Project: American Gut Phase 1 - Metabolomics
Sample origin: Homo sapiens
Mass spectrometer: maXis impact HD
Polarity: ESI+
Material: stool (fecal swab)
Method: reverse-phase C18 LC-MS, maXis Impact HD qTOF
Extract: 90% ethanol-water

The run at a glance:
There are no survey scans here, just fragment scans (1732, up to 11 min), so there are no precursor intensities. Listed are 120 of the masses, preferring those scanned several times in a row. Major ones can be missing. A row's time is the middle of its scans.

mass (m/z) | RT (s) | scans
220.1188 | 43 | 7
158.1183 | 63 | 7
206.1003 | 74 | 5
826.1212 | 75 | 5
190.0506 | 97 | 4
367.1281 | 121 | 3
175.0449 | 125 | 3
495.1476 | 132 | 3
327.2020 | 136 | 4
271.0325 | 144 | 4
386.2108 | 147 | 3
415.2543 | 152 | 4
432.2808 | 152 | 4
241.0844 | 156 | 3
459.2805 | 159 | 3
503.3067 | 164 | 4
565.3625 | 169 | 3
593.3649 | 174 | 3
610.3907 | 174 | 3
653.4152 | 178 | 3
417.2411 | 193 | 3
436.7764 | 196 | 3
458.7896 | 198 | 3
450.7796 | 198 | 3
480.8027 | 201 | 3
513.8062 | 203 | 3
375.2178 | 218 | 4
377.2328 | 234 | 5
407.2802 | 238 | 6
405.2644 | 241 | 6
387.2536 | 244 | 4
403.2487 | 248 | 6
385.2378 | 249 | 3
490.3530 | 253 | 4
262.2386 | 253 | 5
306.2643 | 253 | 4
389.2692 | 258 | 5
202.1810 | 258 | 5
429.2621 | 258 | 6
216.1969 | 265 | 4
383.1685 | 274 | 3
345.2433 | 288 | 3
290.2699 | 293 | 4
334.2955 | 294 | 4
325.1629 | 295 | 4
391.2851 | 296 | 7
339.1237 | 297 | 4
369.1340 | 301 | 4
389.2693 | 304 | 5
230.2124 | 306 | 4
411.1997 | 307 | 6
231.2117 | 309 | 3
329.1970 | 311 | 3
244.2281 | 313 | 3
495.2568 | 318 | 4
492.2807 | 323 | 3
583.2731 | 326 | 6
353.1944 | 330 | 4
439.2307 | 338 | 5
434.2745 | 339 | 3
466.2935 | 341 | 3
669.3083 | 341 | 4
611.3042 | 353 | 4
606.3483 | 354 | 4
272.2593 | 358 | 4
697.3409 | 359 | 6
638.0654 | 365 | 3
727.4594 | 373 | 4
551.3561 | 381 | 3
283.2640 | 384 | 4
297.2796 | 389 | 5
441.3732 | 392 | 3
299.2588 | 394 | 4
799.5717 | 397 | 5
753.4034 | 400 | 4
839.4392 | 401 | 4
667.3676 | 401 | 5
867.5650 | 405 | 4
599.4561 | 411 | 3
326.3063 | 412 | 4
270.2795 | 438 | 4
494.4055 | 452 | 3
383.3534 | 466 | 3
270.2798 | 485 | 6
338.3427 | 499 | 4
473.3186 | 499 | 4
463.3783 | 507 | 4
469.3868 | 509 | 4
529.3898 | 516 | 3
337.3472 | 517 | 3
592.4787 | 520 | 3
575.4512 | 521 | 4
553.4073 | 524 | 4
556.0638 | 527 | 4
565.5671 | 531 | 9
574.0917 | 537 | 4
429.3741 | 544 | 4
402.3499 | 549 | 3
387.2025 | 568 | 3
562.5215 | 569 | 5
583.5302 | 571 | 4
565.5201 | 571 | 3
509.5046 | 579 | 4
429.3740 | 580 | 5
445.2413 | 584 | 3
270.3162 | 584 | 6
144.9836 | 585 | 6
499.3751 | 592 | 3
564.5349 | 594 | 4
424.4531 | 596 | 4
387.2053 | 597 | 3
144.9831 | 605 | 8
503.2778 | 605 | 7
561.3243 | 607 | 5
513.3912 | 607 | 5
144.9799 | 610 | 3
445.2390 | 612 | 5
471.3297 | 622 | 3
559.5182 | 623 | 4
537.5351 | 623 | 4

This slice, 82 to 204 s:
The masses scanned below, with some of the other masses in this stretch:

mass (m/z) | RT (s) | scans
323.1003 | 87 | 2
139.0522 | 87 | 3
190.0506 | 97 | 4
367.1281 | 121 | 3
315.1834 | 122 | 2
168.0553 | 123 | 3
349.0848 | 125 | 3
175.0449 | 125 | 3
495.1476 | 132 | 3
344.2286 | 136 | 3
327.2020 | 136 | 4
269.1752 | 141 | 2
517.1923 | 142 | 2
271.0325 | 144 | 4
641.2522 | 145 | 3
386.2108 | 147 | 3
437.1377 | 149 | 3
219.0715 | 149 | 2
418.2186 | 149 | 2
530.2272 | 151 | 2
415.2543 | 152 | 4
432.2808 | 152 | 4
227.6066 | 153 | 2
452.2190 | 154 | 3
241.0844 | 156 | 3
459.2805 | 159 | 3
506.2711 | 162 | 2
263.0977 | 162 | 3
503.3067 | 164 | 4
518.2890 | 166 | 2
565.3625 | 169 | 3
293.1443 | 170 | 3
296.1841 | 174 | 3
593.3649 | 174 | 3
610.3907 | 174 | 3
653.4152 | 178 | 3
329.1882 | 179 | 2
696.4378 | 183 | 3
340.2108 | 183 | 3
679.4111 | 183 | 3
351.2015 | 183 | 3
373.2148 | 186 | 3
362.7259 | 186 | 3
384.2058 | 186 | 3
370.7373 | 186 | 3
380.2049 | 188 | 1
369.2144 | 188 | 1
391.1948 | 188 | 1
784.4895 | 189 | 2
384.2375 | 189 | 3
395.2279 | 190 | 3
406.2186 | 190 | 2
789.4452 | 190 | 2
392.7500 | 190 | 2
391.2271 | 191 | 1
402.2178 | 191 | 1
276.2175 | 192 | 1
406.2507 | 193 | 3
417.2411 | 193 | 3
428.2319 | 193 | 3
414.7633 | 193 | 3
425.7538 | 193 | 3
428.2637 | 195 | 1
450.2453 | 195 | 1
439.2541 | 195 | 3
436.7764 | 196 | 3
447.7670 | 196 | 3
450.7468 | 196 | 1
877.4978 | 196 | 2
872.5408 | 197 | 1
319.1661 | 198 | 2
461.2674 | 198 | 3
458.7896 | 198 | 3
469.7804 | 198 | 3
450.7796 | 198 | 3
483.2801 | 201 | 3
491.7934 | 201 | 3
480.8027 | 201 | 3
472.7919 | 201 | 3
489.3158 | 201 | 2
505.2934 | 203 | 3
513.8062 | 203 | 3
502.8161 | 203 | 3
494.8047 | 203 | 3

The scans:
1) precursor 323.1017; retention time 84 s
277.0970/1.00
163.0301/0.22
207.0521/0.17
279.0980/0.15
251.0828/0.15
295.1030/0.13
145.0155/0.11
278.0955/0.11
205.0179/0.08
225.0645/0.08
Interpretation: Losses from the precursor: CH2O2 to 277.0970. Ranked ion formulas (unconfirmed): C10H19N4O6S+ 0.10.

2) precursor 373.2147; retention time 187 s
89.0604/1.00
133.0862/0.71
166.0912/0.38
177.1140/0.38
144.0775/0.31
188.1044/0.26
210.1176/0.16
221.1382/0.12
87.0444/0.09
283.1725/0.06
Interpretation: Reads as magnesium adduct ion (MgC11H33N4O8+). (p = 0.58)

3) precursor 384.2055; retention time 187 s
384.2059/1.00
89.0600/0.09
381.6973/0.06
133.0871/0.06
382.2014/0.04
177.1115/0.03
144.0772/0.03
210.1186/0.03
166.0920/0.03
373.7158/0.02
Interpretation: Small ions: 144.0772 C5H10N3O2+, 133.0871 C6H13O3+, 89.0600 C4H9O2+. Commonly read as 133.0871 (polyethylene glycol unit), 89.0600 (polyethylene glycol unit), though other structures fit.

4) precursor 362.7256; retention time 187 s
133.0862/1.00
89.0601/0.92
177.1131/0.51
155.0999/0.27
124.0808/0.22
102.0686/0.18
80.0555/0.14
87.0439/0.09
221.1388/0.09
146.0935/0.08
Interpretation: Small ions: 89.0601 C4H9O2+, 87.0439 C4H7O2+. Commonly read as 89.0601 (polyethylene glycol unit), though other structures fit.

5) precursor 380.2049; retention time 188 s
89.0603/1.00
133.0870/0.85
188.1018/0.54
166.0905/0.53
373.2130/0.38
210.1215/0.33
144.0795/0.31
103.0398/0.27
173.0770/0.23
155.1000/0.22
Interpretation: Reads as magnesium adduct ion (MgC17H30N3O5+). (p = 0.62)

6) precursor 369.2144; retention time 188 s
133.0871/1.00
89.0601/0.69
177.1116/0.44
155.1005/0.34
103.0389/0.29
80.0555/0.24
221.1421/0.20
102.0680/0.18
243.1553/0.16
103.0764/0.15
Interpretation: Reads as magnesium adduct ion (MgC15H36NO5Cl+). (p = 0.52)

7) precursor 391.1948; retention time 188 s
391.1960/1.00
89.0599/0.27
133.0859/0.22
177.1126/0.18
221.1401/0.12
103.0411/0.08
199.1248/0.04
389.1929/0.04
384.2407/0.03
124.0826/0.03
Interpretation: C16H32NaO9+; most likely C16H32O9 as [M+Na]+. No structure assigned. This ion alone may not settle the call. (p = 0.70).
Assigned peaks: 221.1401 C10H21O5+ | 177.1126 C8H17O4+ | 133.0859 C6H13O3+ | 89.0599 C4H9O2+

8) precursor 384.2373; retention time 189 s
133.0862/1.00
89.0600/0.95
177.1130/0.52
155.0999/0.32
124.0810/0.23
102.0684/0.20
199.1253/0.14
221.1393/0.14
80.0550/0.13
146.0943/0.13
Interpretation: Tentative composition C20H34NO6+. This scan alone may not settle the call. (p = 0.70).
Assigned peaks: 221.1393 C10H21O5+ | 177.1130 C8H17O4+ | 133.0862 C6H13O3+ | 89.0600 C4H9O2+

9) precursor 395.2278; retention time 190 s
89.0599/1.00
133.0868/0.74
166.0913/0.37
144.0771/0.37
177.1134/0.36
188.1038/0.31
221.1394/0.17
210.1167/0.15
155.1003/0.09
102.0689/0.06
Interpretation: Tentative composition C18H35O9+. This ion alone may not settle the call. (p = 0.81).
Assigned peaks: 221.1394 C10H21O5+ | 177.1134 C8H17O4+ | 133.0868 C6H13O3+ | 89.0599 C4H9O2+

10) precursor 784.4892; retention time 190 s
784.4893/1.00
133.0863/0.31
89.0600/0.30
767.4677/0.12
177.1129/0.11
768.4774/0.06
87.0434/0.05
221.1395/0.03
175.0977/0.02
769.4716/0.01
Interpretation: [M+NH4]+ of C34H70O18, probably HO-PEG17-OH, OCCOCCOCCOCCOCCOCCOCCOCCOCCOCCOCCOCCOCCOCCOCCOCCOCCO. (p = 0.80). Likely class: Organooxygen compounds.
Candidates for C34H70O18 [M+NH4]+, with the chance of each: HO-PEG17-OH, OCCOCCOCCOCCOCCOCCOCCOCCOCCOCCOCCOCCOCCOCCOCCOCCOCCO 0.80 | other 0.20
Assigned peaks: 784.4893 C34H74NO18+ precursor | 767.4677 C34H71O18+ (loss of NH3) | 221.1395 C10H21O5+ | 177.1129 C8H17O4+ | 175.0977 C8H15O4+ | 133.0863 C6H13O3+ | 89.0600 C4H9O2+

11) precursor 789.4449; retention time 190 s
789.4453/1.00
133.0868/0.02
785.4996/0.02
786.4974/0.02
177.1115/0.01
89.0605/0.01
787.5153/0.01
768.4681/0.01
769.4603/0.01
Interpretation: Comes out with scan 10, and together they fit one molecule, C34H70O18, as [M+NH4]+ there and [M+Na]+ here. The ion is then C34H70NaO18+.

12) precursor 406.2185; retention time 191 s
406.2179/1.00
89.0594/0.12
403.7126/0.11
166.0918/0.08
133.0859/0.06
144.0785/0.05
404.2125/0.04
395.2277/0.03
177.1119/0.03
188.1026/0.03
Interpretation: Reads as magnesium adduct ion (MgC16H35N4O4Cl+). (p = 0.51)

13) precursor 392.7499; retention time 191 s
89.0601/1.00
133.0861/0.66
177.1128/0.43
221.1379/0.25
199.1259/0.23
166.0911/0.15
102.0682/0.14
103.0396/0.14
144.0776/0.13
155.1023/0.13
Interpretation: Small ions: 103.0396 C4H7O3+, 89.0601 C4H9O2+. Commonly read as 89.0601 (polyethylene glycol unit), though other structures fit.

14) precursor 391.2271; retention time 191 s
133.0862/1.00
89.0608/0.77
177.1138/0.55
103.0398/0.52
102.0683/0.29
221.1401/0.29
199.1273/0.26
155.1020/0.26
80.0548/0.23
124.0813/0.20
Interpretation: Reads as magnesium adduct ion (MgC14H36N2O7Na+). (p = 0.58)

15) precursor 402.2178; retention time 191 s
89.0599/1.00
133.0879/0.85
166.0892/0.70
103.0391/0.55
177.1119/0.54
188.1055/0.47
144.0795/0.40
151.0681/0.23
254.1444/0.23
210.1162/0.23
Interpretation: Reads as magnesium adduct ion (MgC12H34N4O9+). (p = 0.68)

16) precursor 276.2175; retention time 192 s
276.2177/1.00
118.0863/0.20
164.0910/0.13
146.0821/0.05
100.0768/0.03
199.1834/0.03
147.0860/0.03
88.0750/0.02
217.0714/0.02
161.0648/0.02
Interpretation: C14H30NO4+; most likely C14H29NO4 as [M+H]+. No structure assigned. (p = 0.89).
Assigned peaks: 276.2177 C14H30NO4+ precursor | 146.0821 C6H12NO3+ | 118.0863 C5H12NO2+ | 100.0768 C5H10NO+

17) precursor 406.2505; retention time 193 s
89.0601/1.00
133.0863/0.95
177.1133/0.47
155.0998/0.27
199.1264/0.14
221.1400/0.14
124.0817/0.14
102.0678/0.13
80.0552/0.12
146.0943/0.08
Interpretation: Small ions: 89.0601 C4H9O2+. Commonly read as 89.0601 (polyethylene glycol unit), though other structures fit.

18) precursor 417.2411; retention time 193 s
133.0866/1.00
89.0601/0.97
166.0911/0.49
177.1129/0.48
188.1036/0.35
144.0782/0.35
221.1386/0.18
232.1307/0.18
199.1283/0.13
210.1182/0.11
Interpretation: Small ions: 133.0866 C6H13O3+, 89.0601 C4H9O2+. Commonly read as 133.0866 (polyethylene glycol unit), 89.0601 (polyethylene glycol unit), though other structures fit.

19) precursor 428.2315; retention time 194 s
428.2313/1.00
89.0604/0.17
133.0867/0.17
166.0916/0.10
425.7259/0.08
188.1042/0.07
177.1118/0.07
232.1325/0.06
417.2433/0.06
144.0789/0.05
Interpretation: Small ions: 133.0867 C6H13O3+, 89.0604 C4H9O2+. Commonly read as 133.0867 (polyethylene glycol unit), 89.0604 (polyethylene glycol unit), though other structures fit.

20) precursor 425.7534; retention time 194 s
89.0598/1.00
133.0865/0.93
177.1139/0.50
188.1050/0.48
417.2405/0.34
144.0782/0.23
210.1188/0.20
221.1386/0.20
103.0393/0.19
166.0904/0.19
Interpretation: Small ions: 133.0865 C6H13O3+, 103.0393 C4H7O3+, 89.0598 C4H9O2+. Commonly read as 133.0865 (polyethylene glycol unit), 89.0598 (polyethylene glycol unit), though other structures fit.

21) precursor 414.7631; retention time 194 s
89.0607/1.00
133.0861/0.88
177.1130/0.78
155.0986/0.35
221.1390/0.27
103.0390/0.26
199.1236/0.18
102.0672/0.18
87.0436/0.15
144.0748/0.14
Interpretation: Small ions: 103.0390 C4H7O3+, 89.0607 C4H9O2+, 87.0436 C4H7O2+. Commonly read as 89.0607 (polyethylene glycol unit), though other structures fit.

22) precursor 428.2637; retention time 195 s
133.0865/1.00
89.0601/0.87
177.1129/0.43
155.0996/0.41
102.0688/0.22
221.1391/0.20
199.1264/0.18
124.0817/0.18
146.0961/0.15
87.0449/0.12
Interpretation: Tentative composition C22H38NO7+. This spectrum alone may not be enough to confirm it. (p = 0.52).
Assigned peaks: 221.1391 C10H21O5+ | 177.1129 C8H17O4+ | 133.0865 C6H13O3+ | 89.0601 C4H9O2+ | 87.0449 C4H7O2+

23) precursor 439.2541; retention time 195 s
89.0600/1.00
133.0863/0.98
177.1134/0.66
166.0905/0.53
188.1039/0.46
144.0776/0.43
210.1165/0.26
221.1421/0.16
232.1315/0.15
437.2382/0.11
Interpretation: Tentative composition C20H39O10+. This ion alone may not settle the call. (p = 0.73).
Assigned peaks: 177.1134 C8H17O4+ | 133.0863 C6H13O3+ | 89.0600 C4H9O2+

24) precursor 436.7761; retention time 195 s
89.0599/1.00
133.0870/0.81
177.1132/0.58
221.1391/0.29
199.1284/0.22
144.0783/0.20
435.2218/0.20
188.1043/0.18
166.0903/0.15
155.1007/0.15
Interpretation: Small ions: 133.0870 C6H13O3+, 89.0599 C4H9O2+. Commonly read as 133.0870 (polyethylene glycol unit), 89.0599 (polyethylene glycol unit), though other structures fit.

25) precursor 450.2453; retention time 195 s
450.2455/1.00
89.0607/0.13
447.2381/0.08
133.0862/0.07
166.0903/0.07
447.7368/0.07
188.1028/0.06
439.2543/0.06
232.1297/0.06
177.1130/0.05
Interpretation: Small ions: 89.0607 C4H9O2+. Commonly read as 89.0607 (polyethylene glycol unit), though other structures fit.

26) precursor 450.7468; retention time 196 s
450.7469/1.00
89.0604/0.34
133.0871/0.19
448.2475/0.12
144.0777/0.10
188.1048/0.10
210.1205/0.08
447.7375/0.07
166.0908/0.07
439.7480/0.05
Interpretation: Small ions: 133.0871 C6H13O3+, 89.0604 C4H9O2+. Commonly read as 133.0871 (polyethylene glycol unit), 89.0604 (polyethylene glycol unit), though other structures fit.

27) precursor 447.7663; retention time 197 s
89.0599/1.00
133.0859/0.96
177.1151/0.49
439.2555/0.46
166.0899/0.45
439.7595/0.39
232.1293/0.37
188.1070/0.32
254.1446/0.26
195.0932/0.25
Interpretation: Small ions: 89.0599 C4H9O2+. Commonly read as 89.0599 (polyethylene glycol unit), though other structures fit.

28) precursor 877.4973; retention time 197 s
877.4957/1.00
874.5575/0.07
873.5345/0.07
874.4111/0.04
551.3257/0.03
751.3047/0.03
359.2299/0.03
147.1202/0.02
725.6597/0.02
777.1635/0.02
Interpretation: Tentative composition C38H78NaO20+. This ion alone may not settle the call.

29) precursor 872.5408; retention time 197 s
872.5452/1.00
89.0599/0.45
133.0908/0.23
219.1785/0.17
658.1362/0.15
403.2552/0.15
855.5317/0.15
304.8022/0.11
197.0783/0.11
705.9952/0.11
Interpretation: Tentative composition C38H82NO20+. This scan alone may not settle the call.

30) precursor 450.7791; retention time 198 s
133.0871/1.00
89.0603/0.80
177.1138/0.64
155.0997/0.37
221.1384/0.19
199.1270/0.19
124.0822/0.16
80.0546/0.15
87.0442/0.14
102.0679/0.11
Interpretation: Small ions: 133.0871 C6H13O3+, 89.0603 C4H9O2+, 87.0442 C4H7O2+. Commonly read as 133.0871 (polyethylene glycol unit), 89.0603 (polyethylene glycol unit), though other structures fit.

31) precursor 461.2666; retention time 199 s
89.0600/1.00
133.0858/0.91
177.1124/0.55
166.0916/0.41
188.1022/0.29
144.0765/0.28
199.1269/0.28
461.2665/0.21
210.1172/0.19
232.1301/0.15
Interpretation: Small ions: 144.0765 C5H10N3O2+, 89.0600 C4H9O2+. Commonly read as 89.0600 (polyethylene glycol unit), though other structures fit.

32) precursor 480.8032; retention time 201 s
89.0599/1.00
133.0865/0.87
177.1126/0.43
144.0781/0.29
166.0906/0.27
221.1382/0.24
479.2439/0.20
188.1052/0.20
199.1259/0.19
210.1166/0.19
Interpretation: Small ions: 133.0865 C6H13O3+, 89.0599 C4H9O2+. Commonly read as 133.0865 (polyethylene glycol unit), 89.0599 (polyethylene glycol unit), though other structures fit.

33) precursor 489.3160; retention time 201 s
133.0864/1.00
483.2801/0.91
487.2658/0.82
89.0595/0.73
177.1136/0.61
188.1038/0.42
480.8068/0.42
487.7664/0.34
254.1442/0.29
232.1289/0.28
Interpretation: Small ions: 89.0595 C4H9O2+. Commonly read as 89.0595 (polyethylene glycol unit), though other structures fit.

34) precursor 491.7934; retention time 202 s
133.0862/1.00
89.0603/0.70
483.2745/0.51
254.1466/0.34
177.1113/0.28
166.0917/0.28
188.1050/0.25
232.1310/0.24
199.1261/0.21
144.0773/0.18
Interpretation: Small ions: 144.0773 C5H10N3O2+, 89.0603 C4H9O2+. Commonly read as 89.0603 (polyethylene glycol unit), though other structures fit.

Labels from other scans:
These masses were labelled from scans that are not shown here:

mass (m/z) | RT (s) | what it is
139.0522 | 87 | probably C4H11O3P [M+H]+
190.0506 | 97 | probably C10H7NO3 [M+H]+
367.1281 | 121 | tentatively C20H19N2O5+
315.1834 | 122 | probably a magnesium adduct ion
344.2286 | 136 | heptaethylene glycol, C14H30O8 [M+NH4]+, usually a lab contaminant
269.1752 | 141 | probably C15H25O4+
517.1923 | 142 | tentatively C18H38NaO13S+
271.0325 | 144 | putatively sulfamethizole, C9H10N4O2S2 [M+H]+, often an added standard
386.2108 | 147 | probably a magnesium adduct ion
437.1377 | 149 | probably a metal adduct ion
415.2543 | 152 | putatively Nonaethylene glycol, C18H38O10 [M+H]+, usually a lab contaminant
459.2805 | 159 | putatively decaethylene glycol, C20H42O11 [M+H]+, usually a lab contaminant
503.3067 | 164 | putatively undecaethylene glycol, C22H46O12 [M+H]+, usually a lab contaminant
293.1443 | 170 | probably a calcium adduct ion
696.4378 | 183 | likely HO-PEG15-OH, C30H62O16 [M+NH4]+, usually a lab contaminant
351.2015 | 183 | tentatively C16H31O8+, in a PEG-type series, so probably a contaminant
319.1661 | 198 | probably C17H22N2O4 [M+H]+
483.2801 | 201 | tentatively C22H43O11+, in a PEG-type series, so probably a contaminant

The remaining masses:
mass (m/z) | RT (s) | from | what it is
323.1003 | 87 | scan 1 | not assigned
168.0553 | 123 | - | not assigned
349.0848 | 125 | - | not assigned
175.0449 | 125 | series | probably an ethoxylated polymer, one of a series 44.026 Da apart in neutral mass
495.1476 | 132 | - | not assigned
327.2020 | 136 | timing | probably [M+H]+ of the molecule that gives 344.2286 (heptaethylene glycol), usually a lab contaminant
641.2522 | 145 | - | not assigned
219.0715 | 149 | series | probably an ethoxylated polymer, one of a series 44.026 Da apart in neutral mass
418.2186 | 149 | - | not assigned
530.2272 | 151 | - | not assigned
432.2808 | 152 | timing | probably [M+NH4]+ of the molecule that gives 415.2543 (putatively Nonaethylene glycol), usually a lab contaminant
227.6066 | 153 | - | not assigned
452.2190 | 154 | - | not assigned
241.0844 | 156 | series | probably an ethoxylated polymer, one of a series 44.026 Da apart in neutral mass
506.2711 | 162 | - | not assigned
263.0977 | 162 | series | probably an ethoxylated polymer, one of a series 44.026 Da apart in neutral mass
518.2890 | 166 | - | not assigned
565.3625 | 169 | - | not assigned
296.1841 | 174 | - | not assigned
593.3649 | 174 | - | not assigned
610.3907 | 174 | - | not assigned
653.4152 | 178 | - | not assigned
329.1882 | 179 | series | probably an ethoxylated polymer, one of a series 44.026 Da apart in neutral mass
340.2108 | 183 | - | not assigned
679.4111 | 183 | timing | probably [M+H]+ of the molecule that gives 696.4378 (likely HO-PEG15-OH), usually a lab contaminant
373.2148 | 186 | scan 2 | probably a magnesium adduct ion, in a PEG-type series, so probably a contaminant
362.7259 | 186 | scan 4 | not assigned
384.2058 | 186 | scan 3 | not assigned
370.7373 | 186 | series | probably an ethoxylated polymer, one of a series 44.026 Da apart in neutral mass
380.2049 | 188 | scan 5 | probably a magnesium adduct ion
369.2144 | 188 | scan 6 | probably a magnesium adduct ion
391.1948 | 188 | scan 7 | probably C16H32O9 [M+Na]+
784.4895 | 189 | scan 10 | likely HO-PEG17-OH, C34H70O18 [M+NH4]+, usually a lab contaminant
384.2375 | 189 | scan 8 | tentatively C20H34NO6+
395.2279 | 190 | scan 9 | tentatively C18H35O9+, in a PEG-type series, so probably a contaminant
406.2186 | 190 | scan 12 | probably a magnesium adduct ion
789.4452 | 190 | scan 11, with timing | probably [M+Na]+ of the molecule that gives 784.4895 (likely HO-PEG17-OH), usually a lab contaminant
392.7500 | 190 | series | probably an ethoxylated polymer, one of a series 44.026 Da apart in neutral mass
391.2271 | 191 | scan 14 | probably a magnesium adduct ion
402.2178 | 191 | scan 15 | probably a magnesium adduct ion
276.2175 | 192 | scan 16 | probably C14H29NO4 [M+H]+
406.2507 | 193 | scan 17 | not assigned
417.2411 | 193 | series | probably an ethoxylated polymer, one of a series 44.026 Da apart in neutral mass
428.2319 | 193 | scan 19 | not assigned
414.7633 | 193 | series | probably an ethoxylated polymer, one of a series 44.026 Da apart in neutral mass
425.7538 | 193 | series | probably an ethoxylated polymer, one of a series 44.026 Da apart in neutral mass
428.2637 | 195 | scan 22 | tentatively C22H38NO7+
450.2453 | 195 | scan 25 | not assigned
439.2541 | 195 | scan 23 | tentatively C20H39O10+, in a PEG-type series, so probably a contaminant
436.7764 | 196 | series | probably an ethoxylated polymer, one of a series 44.026 Da apart in neutral mass
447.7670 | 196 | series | probably an ethoxylated polymer, one of a series 44.026 Da apart in neutral mass
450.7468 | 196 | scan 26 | not assigned
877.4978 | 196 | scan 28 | tentatively C38H78NaO20+
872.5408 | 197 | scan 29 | tentatively C38H82NO20+
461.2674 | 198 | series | probably an ethoxylated polymer, one of a series 44.026 Da apart in neutral mass
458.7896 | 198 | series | probably an ethoxylated polymer, one of a series 44.026 Da apart in neutral mass
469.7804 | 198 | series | probably an ethoxylated polymer, one of a series 44.026 Da apart in neutral mass
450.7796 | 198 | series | probably an ethoxylated polymer, one of a series 44.026 Da apart in neutral mass
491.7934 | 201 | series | probably an ethoxylated polymer, one of a series 44.026 Da apart in neutral mass
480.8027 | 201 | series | probably an ethoxylated polymer, one of a series 44.026 Da apart in neutral mass
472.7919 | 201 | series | probably an ethoxylated polymer, one of a series 44.026 Da apart in neutral mass
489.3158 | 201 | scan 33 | not assigned
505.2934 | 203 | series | probably an ethoxylated polymer, one of a series 44.026 Da apart in neutral mass
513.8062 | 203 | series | probably an ethoxylated polymer, one of a series 44.026 Da apart in neutral mass
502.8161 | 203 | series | probably an ethoxylated polymer, one of a series 44.026 Da apart in neutral mass
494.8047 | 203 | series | probably an ethoxylated polymer, one of a series 44.026 Da apart in neutral mass

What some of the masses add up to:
- At 136 s, 2 masses probably come from one molecule, heptaethylene glycol (C14H30O8), usually a lab contaminant: 344.2286 [M+NH4]+ and 327.2020 [M+H]+.
- At 152 s, 2 masses probably come from one molecule, putatively Nonaethylene glycol (C18H38O10), usually a lab contaminant: 415.2543 [M+H]+ and 432.2808 [M+NH4]+.
- At 183 s, 2 masses probably come from one molecule, likely HO-PEG15-OH (C30H62O16), usually a lab contaminant: 696.4378 [M+NH4]+ and 679.4111 [M+H]+.
- At 189 s, 2 masses probably come from one molecule, likely HO-PEG17-OH (C34H70O18), usually a lab contaminant: 784.4895 [M+NH4]+ and 789.4452 [M+Na]+.